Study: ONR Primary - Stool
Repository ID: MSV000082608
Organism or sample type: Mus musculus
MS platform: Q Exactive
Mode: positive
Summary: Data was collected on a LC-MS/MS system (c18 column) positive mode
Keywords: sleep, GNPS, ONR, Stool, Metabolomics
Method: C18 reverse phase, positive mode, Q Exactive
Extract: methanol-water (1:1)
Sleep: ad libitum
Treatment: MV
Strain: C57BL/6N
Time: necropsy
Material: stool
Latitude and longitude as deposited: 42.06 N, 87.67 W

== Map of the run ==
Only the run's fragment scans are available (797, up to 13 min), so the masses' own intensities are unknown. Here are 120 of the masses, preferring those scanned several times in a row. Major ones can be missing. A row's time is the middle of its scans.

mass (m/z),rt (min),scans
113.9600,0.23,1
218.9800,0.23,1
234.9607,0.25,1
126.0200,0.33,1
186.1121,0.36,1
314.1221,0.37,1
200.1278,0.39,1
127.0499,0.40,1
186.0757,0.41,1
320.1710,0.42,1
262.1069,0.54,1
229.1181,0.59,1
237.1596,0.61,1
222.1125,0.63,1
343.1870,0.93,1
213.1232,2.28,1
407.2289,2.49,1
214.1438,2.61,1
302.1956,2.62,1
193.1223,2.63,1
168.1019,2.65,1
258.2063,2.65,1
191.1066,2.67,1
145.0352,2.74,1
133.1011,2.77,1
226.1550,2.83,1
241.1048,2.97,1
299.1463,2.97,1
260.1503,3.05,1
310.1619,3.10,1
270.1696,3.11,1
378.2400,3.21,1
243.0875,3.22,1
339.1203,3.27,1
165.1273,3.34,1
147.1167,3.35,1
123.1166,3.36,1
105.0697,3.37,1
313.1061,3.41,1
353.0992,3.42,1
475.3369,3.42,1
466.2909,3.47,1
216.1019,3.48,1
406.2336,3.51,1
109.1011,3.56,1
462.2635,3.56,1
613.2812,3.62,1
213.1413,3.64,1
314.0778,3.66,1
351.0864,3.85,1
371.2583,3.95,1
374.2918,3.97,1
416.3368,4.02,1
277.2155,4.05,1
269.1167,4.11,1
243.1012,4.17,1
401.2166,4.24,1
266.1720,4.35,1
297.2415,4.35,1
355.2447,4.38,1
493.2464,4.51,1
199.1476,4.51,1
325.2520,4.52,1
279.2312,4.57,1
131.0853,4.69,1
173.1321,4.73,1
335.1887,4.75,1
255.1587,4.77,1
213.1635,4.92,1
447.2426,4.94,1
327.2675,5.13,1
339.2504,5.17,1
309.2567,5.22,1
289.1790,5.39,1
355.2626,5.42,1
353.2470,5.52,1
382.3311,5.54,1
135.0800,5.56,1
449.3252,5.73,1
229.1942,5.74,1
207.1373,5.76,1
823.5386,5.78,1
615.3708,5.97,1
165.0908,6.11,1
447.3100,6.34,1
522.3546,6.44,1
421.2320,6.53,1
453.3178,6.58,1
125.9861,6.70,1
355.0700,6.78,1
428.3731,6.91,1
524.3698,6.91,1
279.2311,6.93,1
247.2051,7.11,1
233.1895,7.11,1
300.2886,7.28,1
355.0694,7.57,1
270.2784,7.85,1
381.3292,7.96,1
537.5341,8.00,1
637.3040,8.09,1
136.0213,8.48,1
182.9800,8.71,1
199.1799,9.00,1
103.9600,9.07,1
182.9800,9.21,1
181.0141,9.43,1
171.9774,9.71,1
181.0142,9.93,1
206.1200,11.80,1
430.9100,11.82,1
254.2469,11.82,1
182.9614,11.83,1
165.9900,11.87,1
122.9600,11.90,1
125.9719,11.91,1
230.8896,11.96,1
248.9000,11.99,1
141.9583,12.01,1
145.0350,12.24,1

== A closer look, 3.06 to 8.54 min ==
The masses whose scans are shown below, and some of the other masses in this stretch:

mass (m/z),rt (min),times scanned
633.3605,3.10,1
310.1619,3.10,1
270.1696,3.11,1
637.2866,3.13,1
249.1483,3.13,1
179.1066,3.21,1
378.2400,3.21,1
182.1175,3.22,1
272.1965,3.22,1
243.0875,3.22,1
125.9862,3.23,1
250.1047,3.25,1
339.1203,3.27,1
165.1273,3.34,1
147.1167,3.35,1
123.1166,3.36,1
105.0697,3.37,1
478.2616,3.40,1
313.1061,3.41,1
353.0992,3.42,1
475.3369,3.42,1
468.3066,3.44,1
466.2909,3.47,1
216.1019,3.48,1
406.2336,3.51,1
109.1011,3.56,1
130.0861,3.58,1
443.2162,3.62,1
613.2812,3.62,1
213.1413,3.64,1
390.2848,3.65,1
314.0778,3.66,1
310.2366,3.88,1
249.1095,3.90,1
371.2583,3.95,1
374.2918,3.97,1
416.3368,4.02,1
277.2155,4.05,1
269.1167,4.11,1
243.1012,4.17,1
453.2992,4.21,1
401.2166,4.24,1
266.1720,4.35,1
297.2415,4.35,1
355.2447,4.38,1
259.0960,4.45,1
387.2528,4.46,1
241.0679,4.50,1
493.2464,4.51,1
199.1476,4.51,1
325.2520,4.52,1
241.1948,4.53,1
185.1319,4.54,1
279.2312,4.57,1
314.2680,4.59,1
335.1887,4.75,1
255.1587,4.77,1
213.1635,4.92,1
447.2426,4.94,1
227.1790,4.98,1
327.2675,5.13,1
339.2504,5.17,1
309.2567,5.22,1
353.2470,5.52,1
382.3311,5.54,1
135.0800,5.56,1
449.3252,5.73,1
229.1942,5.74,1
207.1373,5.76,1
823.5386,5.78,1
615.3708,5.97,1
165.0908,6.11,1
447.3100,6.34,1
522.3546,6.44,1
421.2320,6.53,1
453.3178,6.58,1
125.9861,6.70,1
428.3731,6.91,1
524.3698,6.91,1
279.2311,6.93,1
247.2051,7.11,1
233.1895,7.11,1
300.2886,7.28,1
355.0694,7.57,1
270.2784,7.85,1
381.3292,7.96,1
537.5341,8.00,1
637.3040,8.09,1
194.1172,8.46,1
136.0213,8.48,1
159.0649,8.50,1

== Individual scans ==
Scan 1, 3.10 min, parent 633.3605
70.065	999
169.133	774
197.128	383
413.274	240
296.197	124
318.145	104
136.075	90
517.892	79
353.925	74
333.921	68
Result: C31H49N6O8+; most likely C31H48N6O8 as [M+H]+. No structure assigned. Likely class: Polypeptides.
Structure candidates for C31H48N6O8 [M+H]+, most likely first:
CC(C)C(NC(=O)C(NC(=O)C(NC(=O)C1CCCN1C(=O)C(Cc1ccc(O)cc1)NC(=O)CN)C(C)C)C(C)C)C(=O)O (in silico), p=0.22
none of these, p=0.78
Peak assignments:
413.274 C20H37N4O5+
318.145 C16H20N3O4+
296.197 C15H26N3O3+
197.128 C10H17N2O2+
169.133 C9H17N2O+
136.075 C8H10NO+
70.065 C4H8N+

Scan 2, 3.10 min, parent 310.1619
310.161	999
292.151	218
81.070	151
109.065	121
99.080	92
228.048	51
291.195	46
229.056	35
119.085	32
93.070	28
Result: C14H25NNaO5+; most likely C14H25NO5 as [M+Na]+. No structure assigned. Another ion of the same compound would help confirm this.
Peak assignments:
310.161 precursor
292.151 C14H23NNaO4+
119.085 C9H11+
109.065 C7H9O+
99.080 C6H11O+
93.070 C7H9+
81.070 C6H9+

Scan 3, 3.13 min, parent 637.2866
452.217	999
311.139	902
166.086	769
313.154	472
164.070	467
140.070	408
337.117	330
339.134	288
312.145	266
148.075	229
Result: Tentative composition C33H41N4O9+. A better scan would help confirm this.
Peak assignments:
452.217 C25H30N3O5+
339.134 C19H19N2O4+
337.117 C19H17N2O4+
313.154 C18H21N2O3+
311.139 C18H19N2O3+
166.086 C9H12NO2+
164.070 C9H10NO2+
148.075 C9H10NO+
140.070 C7H10NO2+

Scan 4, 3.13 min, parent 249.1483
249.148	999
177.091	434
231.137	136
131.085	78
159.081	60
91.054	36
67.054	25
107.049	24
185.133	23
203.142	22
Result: The ion is C15H21O3+.
Peak assignments:
249.148 precursor
231.137 C15H19O2+
185.133 C14H17+
177.091 C11H13O2+
159.081 C11H11O+
131.085 C10H11+
107.049 C7H7O+
91.054 C7H7+
67.054 C5H7+

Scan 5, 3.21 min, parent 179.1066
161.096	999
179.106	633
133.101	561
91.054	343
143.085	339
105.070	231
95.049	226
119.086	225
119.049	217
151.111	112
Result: C11H15O2+; most likely C11H14O2 as [M+H]+. No structure assigned.
Peak assignments:
179.106 precursor
161.096 C11H13O+
151.111 C10H15O+
143.085 C11H11+
133.101 C10H13+
119.086 C9H11+
119.049 C8H7O+
105.070 C8H9+
95.049 C6H7O+
91.054 C7H7+

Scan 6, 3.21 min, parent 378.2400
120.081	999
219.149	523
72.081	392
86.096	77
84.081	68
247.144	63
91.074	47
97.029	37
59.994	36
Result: [M+H]+ of C20H31N3O4; a weak lead is Phe-Leu-Val, CC(C)CC(NC(=O)C(N)Cc1ccccc1)C(=O)NC(C(=O)O)C(C)C or something close to it.
Peak assignments:
247.144 C14H19N2O2+
219.149 C13H19N2O+
120.081 C8H10N+
86.096 C5H12N+
84.081 C5H10N+
72.081 C4H10N+

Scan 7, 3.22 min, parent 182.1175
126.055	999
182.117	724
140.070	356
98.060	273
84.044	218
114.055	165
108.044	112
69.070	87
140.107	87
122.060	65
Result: The ion is C10H16NO2+.
Peak assignments:
182.117 precursor
140.107 C8H14NO+
140.070 C7H10NO2+
126.055 C6H8NO2+
122.060 C7H8NO+
114.055 C5H8NO2+
108.044 C6H6NO+
98.060 C5H8NO+
84.044 C4H6NO+
69.070 C5H9+

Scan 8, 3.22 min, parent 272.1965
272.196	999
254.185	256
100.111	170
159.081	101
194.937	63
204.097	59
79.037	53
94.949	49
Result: Tentative composition C13H26N3O3+. A better scan would help confirm this.
Peak assignments:
272.196 precursor
254.185 C13H24N3O2+
100.111 C6H14N+

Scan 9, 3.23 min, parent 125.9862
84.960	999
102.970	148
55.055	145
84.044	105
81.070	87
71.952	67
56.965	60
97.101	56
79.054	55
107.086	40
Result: Reads as calcium adduct ion (CaC3H4NO2+).

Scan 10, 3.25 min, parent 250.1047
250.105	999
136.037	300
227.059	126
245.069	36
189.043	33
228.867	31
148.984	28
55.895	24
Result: Tentative composition C11H17NNaO4+.
Peak assignments:
250.105 precursor
136.037 C5H7NNaO2+

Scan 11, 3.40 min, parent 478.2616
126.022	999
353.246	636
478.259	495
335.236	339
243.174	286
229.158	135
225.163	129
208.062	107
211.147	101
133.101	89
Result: The ion is C26H40NO5S+. Likely class: Steroids and steroid derivatives.
Peak assignments:
478.259 precursor
353.246 C24H33O2+
335.236 C24H31O+
243.174 C17H23O+
229.158 C16H21O+
225.163 C17H21+
211.147 C16H19+
133.101 C10H13+
126.022 C2H8NO3S+

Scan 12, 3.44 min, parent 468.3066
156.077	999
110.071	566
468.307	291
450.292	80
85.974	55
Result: The ion is C24H42N3O6+. Likely class: Carboxylic acids and derivatives.
Peak assignments:
468.307 precursor
156.077 C6H10N3O2+
110.071 C5H8N3+

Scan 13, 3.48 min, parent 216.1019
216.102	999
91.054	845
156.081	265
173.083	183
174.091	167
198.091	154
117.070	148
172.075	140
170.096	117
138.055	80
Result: The ion is C13H14NO2+.
Peak assignments:
216.102 precursor
198.091 C13H12NO+
174.091 C11H12NO+
173.083 C11H11NO+•
172.075 C11H10NO+
170.096 C12H12N+
156.081 C11H10N+
138.055 C7H8NO2+
117.070 C9H9+
91.054 C7H7+

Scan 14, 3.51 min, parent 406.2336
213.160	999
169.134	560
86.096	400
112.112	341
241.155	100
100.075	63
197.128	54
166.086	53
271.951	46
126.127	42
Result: C21H32N3O5+; most likely C21H31N3O5 as [M+H]+. No structure assigned. A better scan would help confirm this.
Peak assignments:
241.155 C12H21N2O3+
213.160 C11H21N2O2+
197.128 C10H17N2O2+
169.134 C9H17N2O+
166.086 C9H12NO2+
126.127 C8H16N+
112.112 C7H14N+
100.075 C5H10NO+
86.096 C5H12N+

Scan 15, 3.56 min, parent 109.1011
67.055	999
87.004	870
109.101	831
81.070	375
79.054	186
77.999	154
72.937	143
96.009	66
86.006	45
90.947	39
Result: Tentative composition C8H13+. Possibly formed in the source.
Peak assignments:
109.101 precursor
81.070 C6H9+
79.054 C6H7+
67.055 C5H7+

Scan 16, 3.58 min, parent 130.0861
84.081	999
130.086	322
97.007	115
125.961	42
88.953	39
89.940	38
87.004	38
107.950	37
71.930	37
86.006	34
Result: C6H12NO2+; most likely C6H11NO2 as [M+H]+. No structure assigned. Likely class: Carboxylic acids and derivatives.
Structure candidates for C6H11NO2 [M+H]+, most likely first:
Pipecolic acid, O=C(O)C1CCCCN1, p=0.44
N-Methyl-L-proline, CN1CCCC1C(=O)O, p=0.04
none of these, p=0.52
Peak assignments:
130.086 precursor
84.081 C5H10N+

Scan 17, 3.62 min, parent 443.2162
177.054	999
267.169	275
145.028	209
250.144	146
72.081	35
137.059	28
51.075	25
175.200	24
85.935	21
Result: The ion is C24H31N2O6+.
Peak assignments:
267.169 C14H23N2O3+
250.144 C14H20NO3+
177.054 C10H9O3+
145.028 C9H5O2+

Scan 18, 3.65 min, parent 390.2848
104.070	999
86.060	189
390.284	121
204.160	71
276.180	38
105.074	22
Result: Tentative composition C20H40NO6+. Another ion of the same compound would help confirm this.
Peak assignments:
390.284 precursor
204.160 C10H22NO3+

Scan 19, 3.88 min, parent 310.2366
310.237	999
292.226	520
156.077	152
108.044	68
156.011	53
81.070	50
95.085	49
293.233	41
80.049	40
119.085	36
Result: Best formula C18H31NO3 as [M+H]+; not identified further.
Peak assignments:
310.237 precursor
292.226 C18H30NO2+
119.085 C9H11+
108.044 C6H6NO+
95.085 C7H11+
81.070 C6H9+
80.049 C5H6N+

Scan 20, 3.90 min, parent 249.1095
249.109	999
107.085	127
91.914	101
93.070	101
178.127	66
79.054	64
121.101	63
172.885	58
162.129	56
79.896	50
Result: The ion is C12H18NaO4+. Another ion of the same compound would help confirm this.
Peak assignments:
249.109 precursor
121.101 C9H13+
107.085 C8H11+
93.070 C7H9+
79.054 C6H7+

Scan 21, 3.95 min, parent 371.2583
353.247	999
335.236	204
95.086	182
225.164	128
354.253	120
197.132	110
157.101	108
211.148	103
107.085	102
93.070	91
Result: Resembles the [M+H-2H2O]+ spectrum of 3a,4b,7a-trihydroxy-5b-cholanoic acid (CC(CCC(=O)O)C1CCC2C3C(O)CC4C(O)C(O)CCC4(C)C3CCC12C, m/z 373.2737); the precursor differs by -H2. That gives C24H35O3+. Treat the relationship as a lead only.
Peak assignments:
353.247 C24H33O2+
335.236 C24H31O+
225.164 C17H21+
211.148 C16H19+
197.132 C15H17+
157.101 C12H13+
107.085 C8H11+
95.086 C7H11+
93.070 C7H9+

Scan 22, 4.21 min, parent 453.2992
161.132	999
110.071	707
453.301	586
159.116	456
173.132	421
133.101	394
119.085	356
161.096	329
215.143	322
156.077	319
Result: The ion is C29H41O4+.
Peak assignments:
453.301 precursor
215.143 C15H19O+
173.132 C13H17+
161.132 C12H17+
161.096 C11H13O+
159.116 C12H15+
133.101 C10H13+
119.085 C9H11+

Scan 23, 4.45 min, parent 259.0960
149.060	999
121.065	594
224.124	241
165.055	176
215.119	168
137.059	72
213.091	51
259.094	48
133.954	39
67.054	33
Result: The ion is C15H15O4+.
Peak assignments:
259.094 precursor
213.091 C14H13O2+
165.055 C9H9O3+
149.060 C9H9O2+
137.059 C8H9O2+
121.065 C8H9O+

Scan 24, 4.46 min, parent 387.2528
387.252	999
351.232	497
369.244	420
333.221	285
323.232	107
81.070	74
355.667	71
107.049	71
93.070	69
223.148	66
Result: The ion is C24H35O4+. Likely class: Steroids and steroid derivatives.
Peak assignments:
387.252 precursor
369.244 C24H33O3+
351.232 C24H31O2+
333.221 C24H29O+
223.148 C17H19+
107.049 C7H7O+
93.070 C7H9+
81.070 C6H9+

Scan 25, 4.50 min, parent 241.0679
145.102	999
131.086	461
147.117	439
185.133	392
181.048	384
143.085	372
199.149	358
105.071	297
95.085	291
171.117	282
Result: Precursor loses C2H4O2 to 181.048. Small ions: 143.085 C11H11+.

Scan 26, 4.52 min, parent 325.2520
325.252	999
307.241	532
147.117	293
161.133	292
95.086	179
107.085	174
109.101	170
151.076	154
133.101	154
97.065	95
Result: Precursor loses H2O to 307.241. Small ions: 161.133 C12H17+, 147.117 C11H15+, 133.101 C10H13+, 109.101 C8H13+, 107.085 C8H11+, 97.065 C6H9O+, 95.086 C7H11+.

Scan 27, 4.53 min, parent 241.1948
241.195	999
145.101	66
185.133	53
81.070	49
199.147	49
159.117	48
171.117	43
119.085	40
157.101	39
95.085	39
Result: The ion is C18H25+. Likely class: Steroids and steroid derivatives.
Structure candidates for C18H28O2 [M+H-2H2O]+, most likely first:
Bolandiol, CC12CCC3C4CCC(O)C=C4CCC3C1CCC2O, p=0.29
CC12CCCC(=CC=C3CC(O)CC(O)C3)C1CCC2, p=0.08
none of these, p=0.63
Peak assignments:
241.195 precursor
199.147 C15H19+
171.117 C13H15+
159.117 C12H15+
157.101 C12H13+
145.101 C11H13+
119.085 C9H11+
95.085 C7H11+
81.070 C6H9+

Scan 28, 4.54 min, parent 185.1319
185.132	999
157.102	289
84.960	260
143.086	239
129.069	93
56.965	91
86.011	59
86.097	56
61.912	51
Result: Precursor loses C2H4 to 157.102, C3H6 to 143.086, C4H8 to 129.069. Small ions: 143.086 C11H11+, 129.069 C10H9+.

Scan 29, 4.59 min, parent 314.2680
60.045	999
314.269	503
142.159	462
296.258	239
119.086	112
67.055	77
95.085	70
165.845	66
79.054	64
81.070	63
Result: The ion is C18H36NO3+.
Peak assignments:
314.269 precursor
296.258 C18H34NO2+
142.159 C9H20N+
119.086 C9H11+
95.085 C7H11+
81.070 C6H9+
79.054 C6H7+
67.055 C5H7+
60.045 C2H6NO+

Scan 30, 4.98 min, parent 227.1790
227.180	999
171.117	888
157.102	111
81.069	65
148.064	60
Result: Tentative composition C17H23+.
Peak assignments:
227.180 precursor
171.117 C13H15+
157.102 C12H13+
81.069 C6H9+

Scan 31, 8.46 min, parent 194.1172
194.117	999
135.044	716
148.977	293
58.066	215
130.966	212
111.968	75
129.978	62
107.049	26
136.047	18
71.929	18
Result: [M]+ of C11H16NO2; best candidate, uncertain: (4-carboxyphenyl)methyl-trimethylazanium, C[N+](C)(C)Cc1ccc(C(=O)O)cc1.
Structure candidates for C11H16NO2 [M]+, most likely first:
(4-carboxyphenyl)methyl-trimethylazanium, C[N+](C)(C)Cc1ccc(C(=O)O)cc1, p=0.52
none of these, p=0.48
Peak assignments:
194.117 precursor
135.044 C8H7O2+
58.066 C3H8N+

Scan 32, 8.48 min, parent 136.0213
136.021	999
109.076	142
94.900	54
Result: Reads as inorganic or metal-containing ion. A better scan would help confirm this.

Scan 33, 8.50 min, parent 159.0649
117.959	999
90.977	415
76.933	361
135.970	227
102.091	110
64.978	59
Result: Reads as inorganic or metal-containing ion.

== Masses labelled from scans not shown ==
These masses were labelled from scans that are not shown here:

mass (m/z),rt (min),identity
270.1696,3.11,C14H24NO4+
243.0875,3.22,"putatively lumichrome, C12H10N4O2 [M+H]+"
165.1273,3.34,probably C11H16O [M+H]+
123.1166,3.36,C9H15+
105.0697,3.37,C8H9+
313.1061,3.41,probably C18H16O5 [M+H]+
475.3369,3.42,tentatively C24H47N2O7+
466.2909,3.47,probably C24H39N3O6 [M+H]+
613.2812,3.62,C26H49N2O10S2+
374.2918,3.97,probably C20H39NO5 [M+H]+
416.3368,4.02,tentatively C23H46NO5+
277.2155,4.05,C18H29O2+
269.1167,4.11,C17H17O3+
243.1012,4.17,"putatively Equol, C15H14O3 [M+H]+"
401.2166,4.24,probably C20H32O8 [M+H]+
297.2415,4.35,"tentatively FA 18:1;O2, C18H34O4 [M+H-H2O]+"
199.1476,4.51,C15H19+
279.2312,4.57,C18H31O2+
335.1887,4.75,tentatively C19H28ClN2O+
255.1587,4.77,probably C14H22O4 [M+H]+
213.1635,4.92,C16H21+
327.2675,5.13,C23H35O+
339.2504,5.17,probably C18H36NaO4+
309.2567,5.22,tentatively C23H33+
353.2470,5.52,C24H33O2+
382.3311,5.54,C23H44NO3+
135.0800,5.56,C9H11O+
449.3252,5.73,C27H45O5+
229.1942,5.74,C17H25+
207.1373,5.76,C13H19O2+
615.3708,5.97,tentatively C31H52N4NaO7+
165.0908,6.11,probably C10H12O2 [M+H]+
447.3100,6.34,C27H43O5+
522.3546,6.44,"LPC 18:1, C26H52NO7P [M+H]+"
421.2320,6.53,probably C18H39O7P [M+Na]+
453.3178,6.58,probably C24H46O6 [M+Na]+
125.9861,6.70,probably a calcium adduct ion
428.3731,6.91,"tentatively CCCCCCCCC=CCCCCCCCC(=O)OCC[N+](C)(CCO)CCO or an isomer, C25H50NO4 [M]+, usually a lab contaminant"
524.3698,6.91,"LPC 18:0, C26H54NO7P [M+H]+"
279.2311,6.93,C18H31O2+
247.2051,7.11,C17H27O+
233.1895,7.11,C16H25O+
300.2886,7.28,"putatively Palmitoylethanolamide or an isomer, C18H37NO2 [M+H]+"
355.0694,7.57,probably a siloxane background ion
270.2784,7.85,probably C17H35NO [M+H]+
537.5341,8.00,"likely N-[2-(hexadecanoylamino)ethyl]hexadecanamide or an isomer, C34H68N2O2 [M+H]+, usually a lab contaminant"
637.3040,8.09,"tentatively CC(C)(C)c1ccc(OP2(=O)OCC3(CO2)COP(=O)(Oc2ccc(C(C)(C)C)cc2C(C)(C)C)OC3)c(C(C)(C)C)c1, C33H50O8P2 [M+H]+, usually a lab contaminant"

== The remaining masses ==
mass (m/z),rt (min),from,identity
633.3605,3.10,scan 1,probably C31H48N6O8 [M+H]+
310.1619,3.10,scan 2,probably C14H25NO5 [M+Na]+
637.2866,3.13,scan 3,tentatively C33H41N4O9+
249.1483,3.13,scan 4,C15H21O3+
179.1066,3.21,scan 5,probably C11H14O2 [M+H]+
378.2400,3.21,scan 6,"tentatively Phe-Leu-Val or an isomer, C20H31N3O4 [M+H]+"
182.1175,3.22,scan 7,C10H16NO2+
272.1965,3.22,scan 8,tentatively C13H26N3O3+
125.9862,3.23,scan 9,probably a calcium adduct ion
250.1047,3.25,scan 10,tentatively C11H17NNaO4+
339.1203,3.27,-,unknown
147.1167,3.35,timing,probably [M+H-H2O]+ of the molecule that gives 165.1273 (C11H16O)
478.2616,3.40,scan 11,C26H40NO5S+
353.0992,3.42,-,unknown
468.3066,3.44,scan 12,C24H42N3O6+
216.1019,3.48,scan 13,C13H14NO2+
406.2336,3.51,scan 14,probably C21H31N3O5 [M+H]+
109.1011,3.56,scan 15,tentatively C8H13+
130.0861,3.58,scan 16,probably C6H11NO2 [M+H]+
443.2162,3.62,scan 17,C24H31N2O6+
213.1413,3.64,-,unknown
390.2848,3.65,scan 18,tentatively C20H40NO6+
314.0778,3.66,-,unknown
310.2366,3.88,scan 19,probably C18H31NO3 [M+H]+
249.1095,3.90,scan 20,probably C12H18NaO4+
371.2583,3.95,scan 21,C24H35O3+
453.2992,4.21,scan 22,C29H41O4+
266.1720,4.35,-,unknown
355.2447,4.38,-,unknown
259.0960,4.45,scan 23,C15H15O4+
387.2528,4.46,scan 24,C24H35O4+
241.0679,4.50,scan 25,unknown
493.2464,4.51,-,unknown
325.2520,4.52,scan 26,unknown
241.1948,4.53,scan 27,C18H25+
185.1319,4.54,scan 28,unknown
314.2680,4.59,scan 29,C18H36NO3+
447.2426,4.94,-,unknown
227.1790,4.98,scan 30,tentatively C17H23+
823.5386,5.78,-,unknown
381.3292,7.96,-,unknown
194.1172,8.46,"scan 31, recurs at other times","tentatively (4-carboxyphenyl)methyl-trimethylazanium, C11H16NO2 [M]+, usually a lab contaminant (perhaps background, or a peak's tail)"
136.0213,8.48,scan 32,probably an inorganic or metal-containing ion
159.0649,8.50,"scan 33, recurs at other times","probably an inorganic or metal-containing ion (perhaps background, or a peak's tail)"

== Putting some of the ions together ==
- At 3.34 min, 2 masses probably come from one molecule, C11H16O: 165.1273 [M+H]+ and 147.1167 [M+H-H2O]+.